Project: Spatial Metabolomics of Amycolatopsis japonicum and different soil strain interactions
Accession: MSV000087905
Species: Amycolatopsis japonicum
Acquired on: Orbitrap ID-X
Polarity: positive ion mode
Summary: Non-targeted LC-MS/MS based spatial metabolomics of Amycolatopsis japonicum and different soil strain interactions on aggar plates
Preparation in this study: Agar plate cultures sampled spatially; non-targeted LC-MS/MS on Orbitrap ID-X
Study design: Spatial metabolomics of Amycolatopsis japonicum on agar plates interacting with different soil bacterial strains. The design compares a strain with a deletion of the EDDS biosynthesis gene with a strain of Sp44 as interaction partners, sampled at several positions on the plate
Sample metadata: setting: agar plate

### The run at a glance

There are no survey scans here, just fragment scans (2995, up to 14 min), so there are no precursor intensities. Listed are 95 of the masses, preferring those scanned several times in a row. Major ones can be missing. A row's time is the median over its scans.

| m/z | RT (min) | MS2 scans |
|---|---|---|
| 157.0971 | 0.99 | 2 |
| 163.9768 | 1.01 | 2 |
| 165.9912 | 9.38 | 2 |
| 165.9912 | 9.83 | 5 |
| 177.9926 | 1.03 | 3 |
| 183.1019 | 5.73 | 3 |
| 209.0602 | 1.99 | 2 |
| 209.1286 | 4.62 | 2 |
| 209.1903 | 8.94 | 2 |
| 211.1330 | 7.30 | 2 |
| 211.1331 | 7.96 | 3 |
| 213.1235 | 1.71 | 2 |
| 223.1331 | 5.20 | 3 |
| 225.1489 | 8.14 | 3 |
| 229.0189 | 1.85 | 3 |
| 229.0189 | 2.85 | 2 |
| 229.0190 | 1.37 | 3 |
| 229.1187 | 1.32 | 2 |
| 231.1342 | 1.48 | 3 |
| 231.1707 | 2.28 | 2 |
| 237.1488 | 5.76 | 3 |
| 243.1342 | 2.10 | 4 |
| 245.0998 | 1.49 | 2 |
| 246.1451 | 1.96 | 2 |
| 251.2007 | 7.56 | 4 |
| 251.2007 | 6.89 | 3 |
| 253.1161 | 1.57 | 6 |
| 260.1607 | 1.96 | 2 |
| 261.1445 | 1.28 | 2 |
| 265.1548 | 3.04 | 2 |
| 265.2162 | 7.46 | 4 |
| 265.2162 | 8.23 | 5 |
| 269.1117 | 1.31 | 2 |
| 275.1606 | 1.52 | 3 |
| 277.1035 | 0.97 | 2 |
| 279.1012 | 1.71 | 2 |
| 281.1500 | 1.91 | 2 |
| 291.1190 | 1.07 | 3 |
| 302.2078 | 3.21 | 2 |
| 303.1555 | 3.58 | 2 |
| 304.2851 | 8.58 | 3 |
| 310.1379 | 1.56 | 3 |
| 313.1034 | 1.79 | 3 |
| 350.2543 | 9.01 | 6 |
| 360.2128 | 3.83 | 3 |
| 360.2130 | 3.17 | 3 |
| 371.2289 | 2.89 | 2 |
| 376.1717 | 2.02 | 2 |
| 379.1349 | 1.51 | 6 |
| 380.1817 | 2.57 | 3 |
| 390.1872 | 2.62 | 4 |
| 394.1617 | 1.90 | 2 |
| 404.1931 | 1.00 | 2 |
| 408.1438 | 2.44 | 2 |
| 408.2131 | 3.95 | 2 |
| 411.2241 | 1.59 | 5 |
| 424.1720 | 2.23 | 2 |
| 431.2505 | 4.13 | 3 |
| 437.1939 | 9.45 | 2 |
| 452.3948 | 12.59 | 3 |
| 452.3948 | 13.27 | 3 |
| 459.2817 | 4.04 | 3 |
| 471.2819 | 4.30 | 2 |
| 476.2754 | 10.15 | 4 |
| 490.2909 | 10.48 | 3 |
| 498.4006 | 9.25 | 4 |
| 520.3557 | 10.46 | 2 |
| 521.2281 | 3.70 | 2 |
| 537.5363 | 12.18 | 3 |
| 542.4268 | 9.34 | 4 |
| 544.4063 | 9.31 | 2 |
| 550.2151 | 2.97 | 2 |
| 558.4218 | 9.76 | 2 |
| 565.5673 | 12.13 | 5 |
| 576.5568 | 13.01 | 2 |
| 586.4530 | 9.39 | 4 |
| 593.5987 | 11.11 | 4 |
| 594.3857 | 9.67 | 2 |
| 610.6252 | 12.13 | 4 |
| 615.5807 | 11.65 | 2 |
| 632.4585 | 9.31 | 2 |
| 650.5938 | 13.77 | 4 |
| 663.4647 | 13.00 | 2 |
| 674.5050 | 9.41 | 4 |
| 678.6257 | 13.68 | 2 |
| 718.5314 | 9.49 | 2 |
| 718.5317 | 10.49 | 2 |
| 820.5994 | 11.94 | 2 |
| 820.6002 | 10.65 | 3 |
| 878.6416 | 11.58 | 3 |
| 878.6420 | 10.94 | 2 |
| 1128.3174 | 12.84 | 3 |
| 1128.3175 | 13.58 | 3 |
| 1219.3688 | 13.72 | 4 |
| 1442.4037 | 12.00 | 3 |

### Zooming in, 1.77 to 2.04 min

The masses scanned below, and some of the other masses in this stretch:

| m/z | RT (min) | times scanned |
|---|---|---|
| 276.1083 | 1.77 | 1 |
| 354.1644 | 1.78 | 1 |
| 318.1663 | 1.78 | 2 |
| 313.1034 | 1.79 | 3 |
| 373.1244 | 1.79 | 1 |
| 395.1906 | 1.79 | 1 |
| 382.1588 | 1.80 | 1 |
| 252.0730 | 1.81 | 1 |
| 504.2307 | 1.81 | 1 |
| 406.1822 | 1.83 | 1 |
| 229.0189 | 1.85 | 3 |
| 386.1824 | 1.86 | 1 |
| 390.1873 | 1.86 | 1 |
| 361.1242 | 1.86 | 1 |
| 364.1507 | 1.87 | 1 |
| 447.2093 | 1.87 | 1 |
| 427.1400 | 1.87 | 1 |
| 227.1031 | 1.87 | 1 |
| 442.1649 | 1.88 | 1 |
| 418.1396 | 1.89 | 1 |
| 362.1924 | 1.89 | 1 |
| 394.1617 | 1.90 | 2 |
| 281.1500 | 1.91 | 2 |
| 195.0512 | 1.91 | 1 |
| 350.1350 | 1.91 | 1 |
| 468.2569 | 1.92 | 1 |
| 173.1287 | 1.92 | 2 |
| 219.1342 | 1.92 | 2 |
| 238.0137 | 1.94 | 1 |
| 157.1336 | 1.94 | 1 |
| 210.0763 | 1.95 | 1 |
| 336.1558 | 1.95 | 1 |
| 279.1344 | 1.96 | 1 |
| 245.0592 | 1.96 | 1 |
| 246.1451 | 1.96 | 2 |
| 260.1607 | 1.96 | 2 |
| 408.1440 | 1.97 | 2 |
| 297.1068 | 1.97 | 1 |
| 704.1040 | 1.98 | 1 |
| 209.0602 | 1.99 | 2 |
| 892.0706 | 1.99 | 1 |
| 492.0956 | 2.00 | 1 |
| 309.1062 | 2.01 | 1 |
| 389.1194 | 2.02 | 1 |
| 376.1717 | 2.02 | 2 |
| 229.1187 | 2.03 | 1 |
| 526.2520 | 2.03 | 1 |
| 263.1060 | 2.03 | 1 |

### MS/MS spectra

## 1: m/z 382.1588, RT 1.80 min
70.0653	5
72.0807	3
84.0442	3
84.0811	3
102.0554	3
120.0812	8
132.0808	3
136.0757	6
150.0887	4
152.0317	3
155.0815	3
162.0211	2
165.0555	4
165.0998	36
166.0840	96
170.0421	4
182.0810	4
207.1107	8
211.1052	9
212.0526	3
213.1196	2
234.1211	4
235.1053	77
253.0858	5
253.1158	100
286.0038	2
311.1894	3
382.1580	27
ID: Likely formula C15H25N3O7 ([M+Na]+, ion C15H25N3NaO7+). Estimated probability 0.99.
Peak formulas, by exact mass:
382.1580 C15H25N3NaO7+ (precursor)
253.1158 C10H18N2NaO4+
235.1053 C10H16N2NaO3+
234.1211 C10H17N3NaO2+
211.1052 C8H16N2NaO3+
207.1107 C9H16N2NaO2+
166.0840 C7H13NNaO2+
165.0998 C7H14N2NaO+
150.0887 C7H13NNaO+
136.0757 C8H10NO+
120.0812 C8H10N+
70.0653 C4H8N+
Ranked candidates for C15H25N3O7 [M+Na]+:
CC(=O)NCCCCC(NC(C)=O)C(=O)NC(CCC(=O)O)C(=O)O (in silico), p=15%
something else, p=85%

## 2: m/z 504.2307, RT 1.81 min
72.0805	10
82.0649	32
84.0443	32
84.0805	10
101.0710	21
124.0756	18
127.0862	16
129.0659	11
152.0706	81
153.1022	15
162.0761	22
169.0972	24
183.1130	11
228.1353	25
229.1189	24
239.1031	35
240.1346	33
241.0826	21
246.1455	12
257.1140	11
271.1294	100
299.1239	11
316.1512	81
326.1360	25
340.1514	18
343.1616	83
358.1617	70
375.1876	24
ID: Ion formula probably C20H34N5O10+. The call may need more than this one scan. Estimated probability 0.69.
Peak formulas, by exact mass:
375.1876 C15H27N4O7+
343.1616 C14H23N4O6+
299.1239 C13H19N2O6+
271.1294 C12H19N2O5+
246.1455 C10H20N3O4+
241.0826 C10H13N2O5+
240.1346 C11H18N3O3+
239.1031 C11H15N2O4+
229.1189 C10H17N2O4+
183.1130 C9H15N2O2+
169.0972 C8H13N2O2+
162.0761 C6H12NO4+
153.1022 C8H13N2O+
152.0706 C8H10NO2+
129.0659 C5H9N2O2+
127.0862 C6H11N2O+
124.0756 C7H10NO+
101.0710 C4H9N2O+
84.0805 C5H10N+
84.0443 C4H6NO+
82.0649 C5H8N+
72.0805 C4H10N+

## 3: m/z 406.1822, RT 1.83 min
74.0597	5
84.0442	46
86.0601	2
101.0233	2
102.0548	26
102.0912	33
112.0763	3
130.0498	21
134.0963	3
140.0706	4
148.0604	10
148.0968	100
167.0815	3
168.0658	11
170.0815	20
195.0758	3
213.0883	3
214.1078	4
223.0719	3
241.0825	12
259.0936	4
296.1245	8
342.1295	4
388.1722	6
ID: Likely formula C16H27N3O9 ([M+H]+, ion C16H28N3O9+). Estimated probability 1.00.
Peak formulas, by exact mass:
388.1722 C16H26N3O8+ (H2O lost)
296.1245 C13H18N3O5+
241.0825 C10H13N2O5+
170.0815 C8H12NO3+
168.0658 C8H10NO3+
148.0968 C6H14NO3+
148.0604 C5H10NO4+
140.0706 C7H10NO2+
130.0498 C5H8NO3+
102.0912 C5H12NO+
102.0548 C4H8NO2+
84.0442 C4H6NO+
74.0597 C3H8NO+

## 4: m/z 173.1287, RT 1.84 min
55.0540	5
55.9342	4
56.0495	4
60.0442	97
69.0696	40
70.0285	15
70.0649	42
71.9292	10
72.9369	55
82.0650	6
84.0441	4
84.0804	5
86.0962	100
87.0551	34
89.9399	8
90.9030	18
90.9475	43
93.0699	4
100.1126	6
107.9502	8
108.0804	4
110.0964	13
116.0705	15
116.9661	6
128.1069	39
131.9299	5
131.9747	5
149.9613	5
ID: Ion formula C8H17N2O2+; adduct and structure open. Possibly formed in the source. Estimated probability 0.99.
Peak formulas, by exact mass:
128.1069 C7H14NO+ (CH3NO lost)
116.0705 C5H10NO2+ (C3H7N lost)
110.0964 C7H12N+ (CH5NO2 lost)
108.0804 C7H10N+
100.1126 C6H14N+ (C2H3NO2 lost)
93.0699 C7H9+
87.0551 C3H7N2O+ (C5H10O lost)
86.0962 C5H12N+ (C3H5NO2 lost)
84.0804 C5H10N+ (C3H7NO2 lost)
84.0441 C4H6NO+ (C4H11NO lost)
82.0650 C5H8N+ (C3H9NO2 lost)
70.0649 C4H8N+
70.0285 C3H4NO+
69.0696 C5H9+
60.0442 C2H6NO+
56.0495 C3H6N+
55.0540 C4H7+

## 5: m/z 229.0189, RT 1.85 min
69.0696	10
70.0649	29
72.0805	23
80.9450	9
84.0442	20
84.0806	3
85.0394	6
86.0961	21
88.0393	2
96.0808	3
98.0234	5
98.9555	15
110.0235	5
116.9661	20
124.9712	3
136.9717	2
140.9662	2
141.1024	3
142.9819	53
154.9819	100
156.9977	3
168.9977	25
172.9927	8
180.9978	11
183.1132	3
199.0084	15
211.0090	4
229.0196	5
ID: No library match. No formula scored well. Losses from the precursor: CH2O to 199.0084, C2H4O2 to 168.9977.

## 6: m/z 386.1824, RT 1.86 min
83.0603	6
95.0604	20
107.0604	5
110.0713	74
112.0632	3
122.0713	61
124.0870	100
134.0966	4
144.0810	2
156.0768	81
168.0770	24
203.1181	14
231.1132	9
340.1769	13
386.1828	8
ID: Ion formula probably C19H24N5O4+. Estimated probability 0.83.
Peak formulas, by exact mass:
386.1828 C19H24N5O4+ (precursor)
340.1769 C18H22N5O2+ (CH2O2 lost)
231.1132 C13H15N2O2+
203.1181 C12H15N2O+
168.0770 C7H10N3O2+
156.0768 C6H10N3O2+
134.0966 C9H12N+
124.0870 C6H10N3+
122.0713 C6H8N3+
110.0713 C5H8N3+
107.0604 C6H7N2+
95.0604 C5H7N2+
83.0603 C4H7N2+

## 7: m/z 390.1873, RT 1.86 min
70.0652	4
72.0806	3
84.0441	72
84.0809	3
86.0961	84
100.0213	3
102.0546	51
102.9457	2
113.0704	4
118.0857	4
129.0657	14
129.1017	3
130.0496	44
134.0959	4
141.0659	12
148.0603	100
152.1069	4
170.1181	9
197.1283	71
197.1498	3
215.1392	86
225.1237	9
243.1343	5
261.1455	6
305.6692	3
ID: [M+H]+ of C16H27N3O8; a weak lead is Glu-Leu-Glu, CC(C)CC(NC(=O)C(N)CCC(=O)O)C(=O)NC(CCC(=O)O)C(=O)O or something close to it. Estimated probability 0.63. Class: Polypeptides.
Peak formulas, by exact mass:
243.1343 C11H19N2O4+
225.1237 C11H17N2O3+
215.1392 C10H19N2O3+
197.1283 C10H17N2O2+
170.1181 C9H16NO2+
148.0603 C5H10NO4+
141.0659 C6H9N2O2+
134.0959 C9H12N+
130.0496 C5H8NO3+
129.0657 C5H9N2O2+
113.0704 C5H9N2O+
102.0546 C4H8NO2+
86.0961 C5H12N+
84.0441 C4H6NO+

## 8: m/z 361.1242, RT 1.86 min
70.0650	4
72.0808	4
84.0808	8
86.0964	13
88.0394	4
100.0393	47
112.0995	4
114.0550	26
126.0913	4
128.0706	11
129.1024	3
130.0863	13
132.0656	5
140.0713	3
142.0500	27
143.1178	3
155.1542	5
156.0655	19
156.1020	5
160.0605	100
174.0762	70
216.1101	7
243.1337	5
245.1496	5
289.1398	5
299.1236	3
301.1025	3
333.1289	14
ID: Ion formula probably C14H21N2O9+. This ion alone may not settle the call. Estimated probability 0.63.
Peak formulas, by exact mass:
333.1289 C13H21N2O8+ (CO lost)
289.1398 C12H21N2O6+ (C2O3 lost)
245.1496 C11H21N2O4+
243.1337 C11H19N2O4+
174.0762 C7H12NO4+
160.0605 C6H10NO4+
156.1020 C8H14NO2+
156.0655 C7H10NO3+
142.0500 C6H8NO3+
132.0656 C5H10NO3+
130.0863 C6H12NO2+
128.0706 C6H10NO2+
114.0550 C5H8NO2+
100.0393 C4H6NO2+
86.0964 C5H12N+
84.0808 C5H10N+
70.0650 C4H8N+

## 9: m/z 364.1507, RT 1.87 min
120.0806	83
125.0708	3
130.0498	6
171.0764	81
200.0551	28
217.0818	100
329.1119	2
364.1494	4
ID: Likely formula C17H21N3O6 ([M+H]+, ion C17H22N3O6+). Estimated probability 0.71.
Peak formulas, by exact mass:
364.1494 C17H22N3O6+ (precursor)
217.0818 C8H13N2O5+
200.0551 C8H10NO5+
171.0764 C7H11N2O3+
130.0498 C5H8NO3+
120.0806 C8H10N+
Ranked candidates for C17H21N3O6 [M+H]+:
COC(=O)C=CC(=O)NCC(NC(=O)C(N)Cc1ccccc1)C(=O)O, p=12%
NC(Cc1ccccc1)C(=O)NC(CN1C(=O)CCC1C(=O)O)C(=O)O (in silico), p=3%
C=C(NC(=O)C(N)Cc1ccccc1)C(=O)NC(CCC(=O)O)C(=O)O (in silico), p=3%
something else, p=82%

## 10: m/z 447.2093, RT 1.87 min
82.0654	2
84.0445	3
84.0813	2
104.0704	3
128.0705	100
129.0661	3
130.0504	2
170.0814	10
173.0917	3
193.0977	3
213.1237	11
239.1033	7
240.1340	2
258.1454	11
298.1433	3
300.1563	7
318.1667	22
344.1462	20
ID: Ion formula C18H31N4O9+; adduct and structure open. This ion alone may not settle the call. Estimated probability 0.96.
Peak formulas, by exact mass:
258.1454 C11H20N3O4+
239.1033 C11H15N2O4+
213.1237 C10H17N2O3+
170.0814 C8H12NO3+
128.0705 C6H10NO2+

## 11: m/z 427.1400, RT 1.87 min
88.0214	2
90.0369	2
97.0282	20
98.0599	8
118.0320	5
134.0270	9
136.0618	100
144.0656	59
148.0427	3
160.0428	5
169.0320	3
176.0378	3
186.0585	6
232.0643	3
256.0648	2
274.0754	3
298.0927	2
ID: Likely formula C16H22N6O6S ([M+H]+, ion C16H23N6O6S+). Estimated probability 0.97.
Peak formulas, by exact mass:
186.0585 C8H12NO2S+
160.0428 C6H10NO2S+
144.0656 C6H10NO3+
136.0618 C5H6N5+
134.0270 C4H8NO2S+
118.0320 C4H8NOS+
98.0599 C5H8NO+
97.0282 C5H5O2+
Ranked candidates for C16H22N6O6S [M+H]+:
CC(=O)NC(CCSCC1OC(n2cnc3c(N)ncnc32)C(O)C1O)C(=O)O (in silico), p=21%
something else, p=79%

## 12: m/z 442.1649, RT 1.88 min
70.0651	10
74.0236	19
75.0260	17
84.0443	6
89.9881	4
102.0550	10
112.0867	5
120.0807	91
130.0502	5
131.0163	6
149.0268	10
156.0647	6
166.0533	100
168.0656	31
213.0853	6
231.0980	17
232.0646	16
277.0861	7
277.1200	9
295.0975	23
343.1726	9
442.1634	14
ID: Likely formula C19H27N3O7S ([M+H]+, ion C19H28N3O7S+). Estimated probability 1.00.
Peak formulas, by exact mass:
442.1634 C19H28N3O7S+ (precursor)
295.0975 C13H17N3O3S+•
232.0646 C9H14NO4S+
231.0980 C9H15N2O5+
168.0656 C8H10NO3+
166.0533 C5H12NO3S+
156.0647 C7H10NO3+
149.0268 C5H9O3S+
131.0163 C5H7O2S+
130.0502 C5H8NO3+
120.0807 C8H10N+
112.0867 C5H10N3+
102.0550 C4H8NO2+
84.0443 C4H6NO+
75.0260 C3H7S+
74.0236 C2H4NO2+
70.0651 C4H8N+

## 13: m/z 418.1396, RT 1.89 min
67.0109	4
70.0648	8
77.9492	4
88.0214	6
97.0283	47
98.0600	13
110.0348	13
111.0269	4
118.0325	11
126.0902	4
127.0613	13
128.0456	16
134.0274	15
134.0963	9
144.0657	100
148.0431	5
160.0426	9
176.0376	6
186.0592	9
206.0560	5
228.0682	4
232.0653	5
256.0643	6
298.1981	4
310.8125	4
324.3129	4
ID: Likely formula C15H23N5O7S ([M+H]+, ion C15H24N5O7S+). Estimated probability 0.94.
Peak formulas, by exact mass:
228.0682 C10H14NO3S+
206.0560 C9H8N3O3+
176.0376 C6H10NO3S+
160.0426 C6H10NO2S+
148.0431 C5H10NO2S+
144.0657 C6H10NO3+
134.0963 C9H12N+
134.0274 C4H8NO2S+
128.0456 C4H6N3O2+
127.0613 C4H7N4O+
118.0325 C4H8NOS+
111.0269 C6H7S+
110.0348 C4H4N3O+
98.0600 C5H8NO+
97.0283 C5H5O2+
88.0214 C3H6NS+
70.0648 C4H8N+
Ranked candidates for C15H23N5O7S [M+H]+:
CC(=O)NC(CCSCC1OC(n2cnc(C(N)=O)c2N)C(O)C1O)C(=O)O (in silico), p=19%
something else, p=81%

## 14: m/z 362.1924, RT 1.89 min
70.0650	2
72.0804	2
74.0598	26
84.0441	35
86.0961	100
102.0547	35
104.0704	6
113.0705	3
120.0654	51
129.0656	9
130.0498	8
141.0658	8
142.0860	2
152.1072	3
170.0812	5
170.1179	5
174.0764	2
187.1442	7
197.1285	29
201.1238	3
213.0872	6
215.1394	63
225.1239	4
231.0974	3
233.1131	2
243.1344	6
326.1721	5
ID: Likely formula C15H27N3O7 ([M+H]+, ion C15H28N3O7+). Estimated probability 0.97. Class: Polypeptides.
Peak formulas, by exact mass:
243.1344 C11H19N2O4+
225.1239 C11H17N2O3+
215.1394 C10H19N2O3+
213.0872 C9H13N2O4+
197.1285 C10H17N2O2+
187.1442 C9H19N2O2+
170.1179 C9H16NO2+
170.0812 C8H12NO3+
141.0658 C6H9N2O2+
130.0498 C5H8NO3+
129.0656 C5H9N2O2+
120.0654 C4H10NO3+
104.0704 C4H10NO2+
102.0547 C4H8NO2+
86.0961 C5H12N+
84.0441 C4H6NO+
74.0598 C3H8NO+
Ranked candidates for C15H27N3O7 [M+H]+:
Ile-Glu-Thr, CCC(C)C(N)C(=O)NC(CCC(=O)O)C(=O)NC(C(=O)O)C(C)O, p=25%
Leu-Glu-Thr, CC(C)CC(N)C(=O)NC(CCC(=O)O)C(=O)NC(C(=O)O)C(C)O, p=5%
something else, p=70%

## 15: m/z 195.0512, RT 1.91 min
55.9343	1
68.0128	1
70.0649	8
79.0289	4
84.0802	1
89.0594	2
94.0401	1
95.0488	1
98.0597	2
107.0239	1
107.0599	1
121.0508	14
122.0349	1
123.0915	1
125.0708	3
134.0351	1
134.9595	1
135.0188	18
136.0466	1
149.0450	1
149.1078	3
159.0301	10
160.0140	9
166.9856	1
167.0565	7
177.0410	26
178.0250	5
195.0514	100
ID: [M+H]+ of C7H6N4O3; best candidate, uncertain: Nc1nc2[nH]cc(C(=O)O)c2c(=O)[nH]1. Estimated probability 0.60.
Peak formulas, by exact mass:
195.0514 C7H7N4O3+ (precursor)
178.0250 C7H4N3O3+ (NH3 lost)
177.0410 C7H5N4O2+ (H2O lost)
167.0565 C6H7N4O2+ (CO lost)
121.0508 C5H5N4+ (C2H2O3 lost)
107.0599 C6H7N2+ (CN2O3 lost)
107.0239 C5H3N2O+ (C2H4N2O2 lost)
94.0401 C4H4N3+
79.0289 C4H3N2+
68.0128 C3H2NO+
Ranked candidates for C7H6N4O3 [M+H]+:
Nc1nc2[nH]cc(C(=O)O)c2c(=O)[nH]1, p=60%
Nc1nc2c(C(=O)O)c[nH]c2c(=O)[nH]1, p=5%
something else, p=35%

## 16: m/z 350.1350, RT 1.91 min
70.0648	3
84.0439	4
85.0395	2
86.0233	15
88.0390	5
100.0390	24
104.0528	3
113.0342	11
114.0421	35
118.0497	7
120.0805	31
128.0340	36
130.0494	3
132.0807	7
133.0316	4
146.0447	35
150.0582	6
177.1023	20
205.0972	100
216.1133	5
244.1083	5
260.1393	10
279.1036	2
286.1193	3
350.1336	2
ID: Likely formula C16H19N3O6 ([M+H]+, ion C16H20N3O6+). Estimated probability 0.84. Class: Carboxylic acids and derivatives.
Peak formulas, by exact mass:
350.1336 C16H20N3O6+ (precursor)
260.1393 C14H18N3O2+ (C2H2O4 lost)
244.1083 C13H14N3O2+
216.1133 C12H14N3O+
205.0972 C11H13N2O2+
177.1023 C10H13N2O+
146.0447 C5H8NO4+
132.0807 C9H10N+
128.0340 C5H6NO3+
120.0805 C8H10N+
118.0497 C4H8NO3+
113.0342 C4H5N2O2+
100.0390 C4H6NO2+
88.0390 C3H6NO2+
86.0233 C3H4NO2+

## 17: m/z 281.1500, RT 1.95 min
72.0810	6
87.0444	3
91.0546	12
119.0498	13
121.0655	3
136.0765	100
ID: [M+H]+ of C14H20N2O4; a weak lead is Val-Tyr, CC(C)C(N)C(=O)NC(Cc1ccc(O)cc1)C(=O)O or something close to it. A better scan would help confirm this. Estimated probability 0.52.
Peak formulas, by exact mass:
136.0765 C8H10NO+
119.0498 C8H7O+
91.0546 C7H7+
72.0810 C4H10N+

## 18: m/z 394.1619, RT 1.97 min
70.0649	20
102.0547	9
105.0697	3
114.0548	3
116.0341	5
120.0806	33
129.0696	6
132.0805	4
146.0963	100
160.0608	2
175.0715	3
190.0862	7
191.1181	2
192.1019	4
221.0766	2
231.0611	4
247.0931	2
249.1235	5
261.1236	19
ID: Ion formula probably C18H24N3O7+. Estimated probability 0.51.
Peak formulas, by exact mass:
261.1236 C14H17N2O3+
249.1235 C13H17N2O3+
190.0862 C11H12NO2+
146.0963 C10H12N+
132.0805 C9H10N+
129.0696 C10H9+
120.0806 C8H10N+
116.0341 C4H6NO3+
102.0547 C4H8NO2+
70.0649 C4H8N+

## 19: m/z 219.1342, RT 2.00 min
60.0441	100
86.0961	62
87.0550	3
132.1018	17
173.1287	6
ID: Level 2: Serylleucine | C9H18N2O4 | [M+H]+ | NC(CO)C(=O)NC(CC(C)C)C(=O)O A positional isomer or stereoisomer could give the same spectrum.
Peak formulas, by exact mass:
173.1287 C8H17N2O2+ (CH2O2 lost)
132.1018 C6H14NO2+ (C3H5NO2 lost)
87.0550 C3H7N2O+
86.0961 C5H12N+
60.0441 C2H6NO+

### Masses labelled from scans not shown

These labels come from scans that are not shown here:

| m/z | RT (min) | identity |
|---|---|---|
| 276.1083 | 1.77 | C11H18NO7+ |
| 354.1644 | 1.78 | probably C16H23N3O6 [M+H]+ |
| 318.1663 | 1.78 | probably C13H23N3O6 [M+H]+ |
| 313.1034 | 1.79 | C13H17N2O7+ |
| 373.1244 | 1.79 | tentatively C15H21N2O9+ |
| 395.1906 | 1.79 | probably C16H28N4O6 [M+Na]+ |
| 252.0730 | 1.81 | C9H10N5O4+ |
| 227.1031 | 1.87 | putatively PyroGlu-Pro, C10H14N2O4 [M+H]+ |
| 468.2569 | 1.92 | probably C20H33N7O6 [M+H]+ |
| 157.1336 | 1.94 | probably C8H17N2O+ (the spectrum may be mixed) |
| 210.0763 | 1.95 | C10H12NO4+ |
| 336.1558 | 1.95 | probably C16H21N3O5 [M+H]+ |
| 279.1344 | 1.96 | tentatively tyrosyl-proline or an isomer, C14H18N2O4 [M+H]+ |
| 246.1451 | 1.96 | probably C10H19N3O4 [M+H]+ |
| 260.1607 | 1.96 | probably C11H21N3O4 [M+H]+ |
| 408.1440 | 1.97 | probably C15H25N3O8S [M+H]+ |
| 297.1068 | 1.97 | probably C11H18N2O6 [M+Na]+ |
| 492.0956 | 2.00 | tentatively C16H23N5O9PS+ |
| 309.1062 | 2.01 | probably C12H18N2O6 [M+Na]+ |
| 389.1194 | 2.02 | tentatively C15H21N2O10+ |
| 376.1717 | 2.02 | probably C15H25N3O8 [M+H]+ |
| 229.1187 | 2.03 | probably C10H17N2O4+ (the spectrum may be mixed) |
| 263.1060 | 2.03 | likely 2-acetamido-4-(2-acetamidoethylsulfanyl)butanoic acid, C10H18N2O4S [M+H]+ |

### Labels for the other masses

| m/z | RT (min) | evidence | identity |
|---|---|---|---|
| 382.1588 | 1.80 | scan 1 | probably C15H25N3O7 [M+Na]+ |
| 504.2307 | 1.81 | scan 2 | tentatively C20H34N5O10+ |
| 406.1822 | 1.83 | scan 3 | probably C16H27N3O9 [M+H]+ |
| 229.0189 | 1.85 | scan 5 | unknown |
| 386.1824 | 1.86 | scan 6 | tentatively C19H24N5O4+ |
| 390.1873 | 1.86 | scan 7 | tentatively Glu-Leu-Glu or an isomer, C16H27N3O8 [M+H]+ |
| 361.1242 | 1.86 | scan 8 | tentatively C14H21N2O9+ |
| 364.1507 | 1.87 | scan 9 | probably C17H21N3O6 [M+H]+ |
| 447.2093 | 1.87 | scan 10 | probably C18H31N4O9+ |
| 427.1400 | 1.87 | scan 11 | probably C16H22N6O6S [M+H]+ |
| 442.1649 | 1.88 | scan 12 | probably C19H27N3O7S [M+H]+ |
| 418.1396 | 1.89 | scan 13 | probably C15H23N5O7S [M+H]+ |
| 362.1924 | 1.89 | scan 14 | probably C15H27N3O7 [M+H]+ |
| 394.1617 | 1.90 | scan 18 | tentatively C18H24N3O7+ |
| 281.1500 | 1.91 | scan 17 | tentatively Val-Tyr or an isomer, C14H20N2O4 [M+H]+ |
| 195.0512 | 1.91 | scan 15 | tentatively Nc1nc2[nH]cc(C(=O)O)c2c(=O)[nH]1, C7H6N4O3 [M+H]+ |
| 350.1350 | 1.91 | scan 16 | probably C16H19N3O6 [M+H]+ |
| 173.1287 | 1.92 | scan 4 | C8H17N2O2+ |
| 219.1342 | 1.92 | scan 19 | putatively Serylleucine or an isomer, C9H18N2O4 [M+H]+ |
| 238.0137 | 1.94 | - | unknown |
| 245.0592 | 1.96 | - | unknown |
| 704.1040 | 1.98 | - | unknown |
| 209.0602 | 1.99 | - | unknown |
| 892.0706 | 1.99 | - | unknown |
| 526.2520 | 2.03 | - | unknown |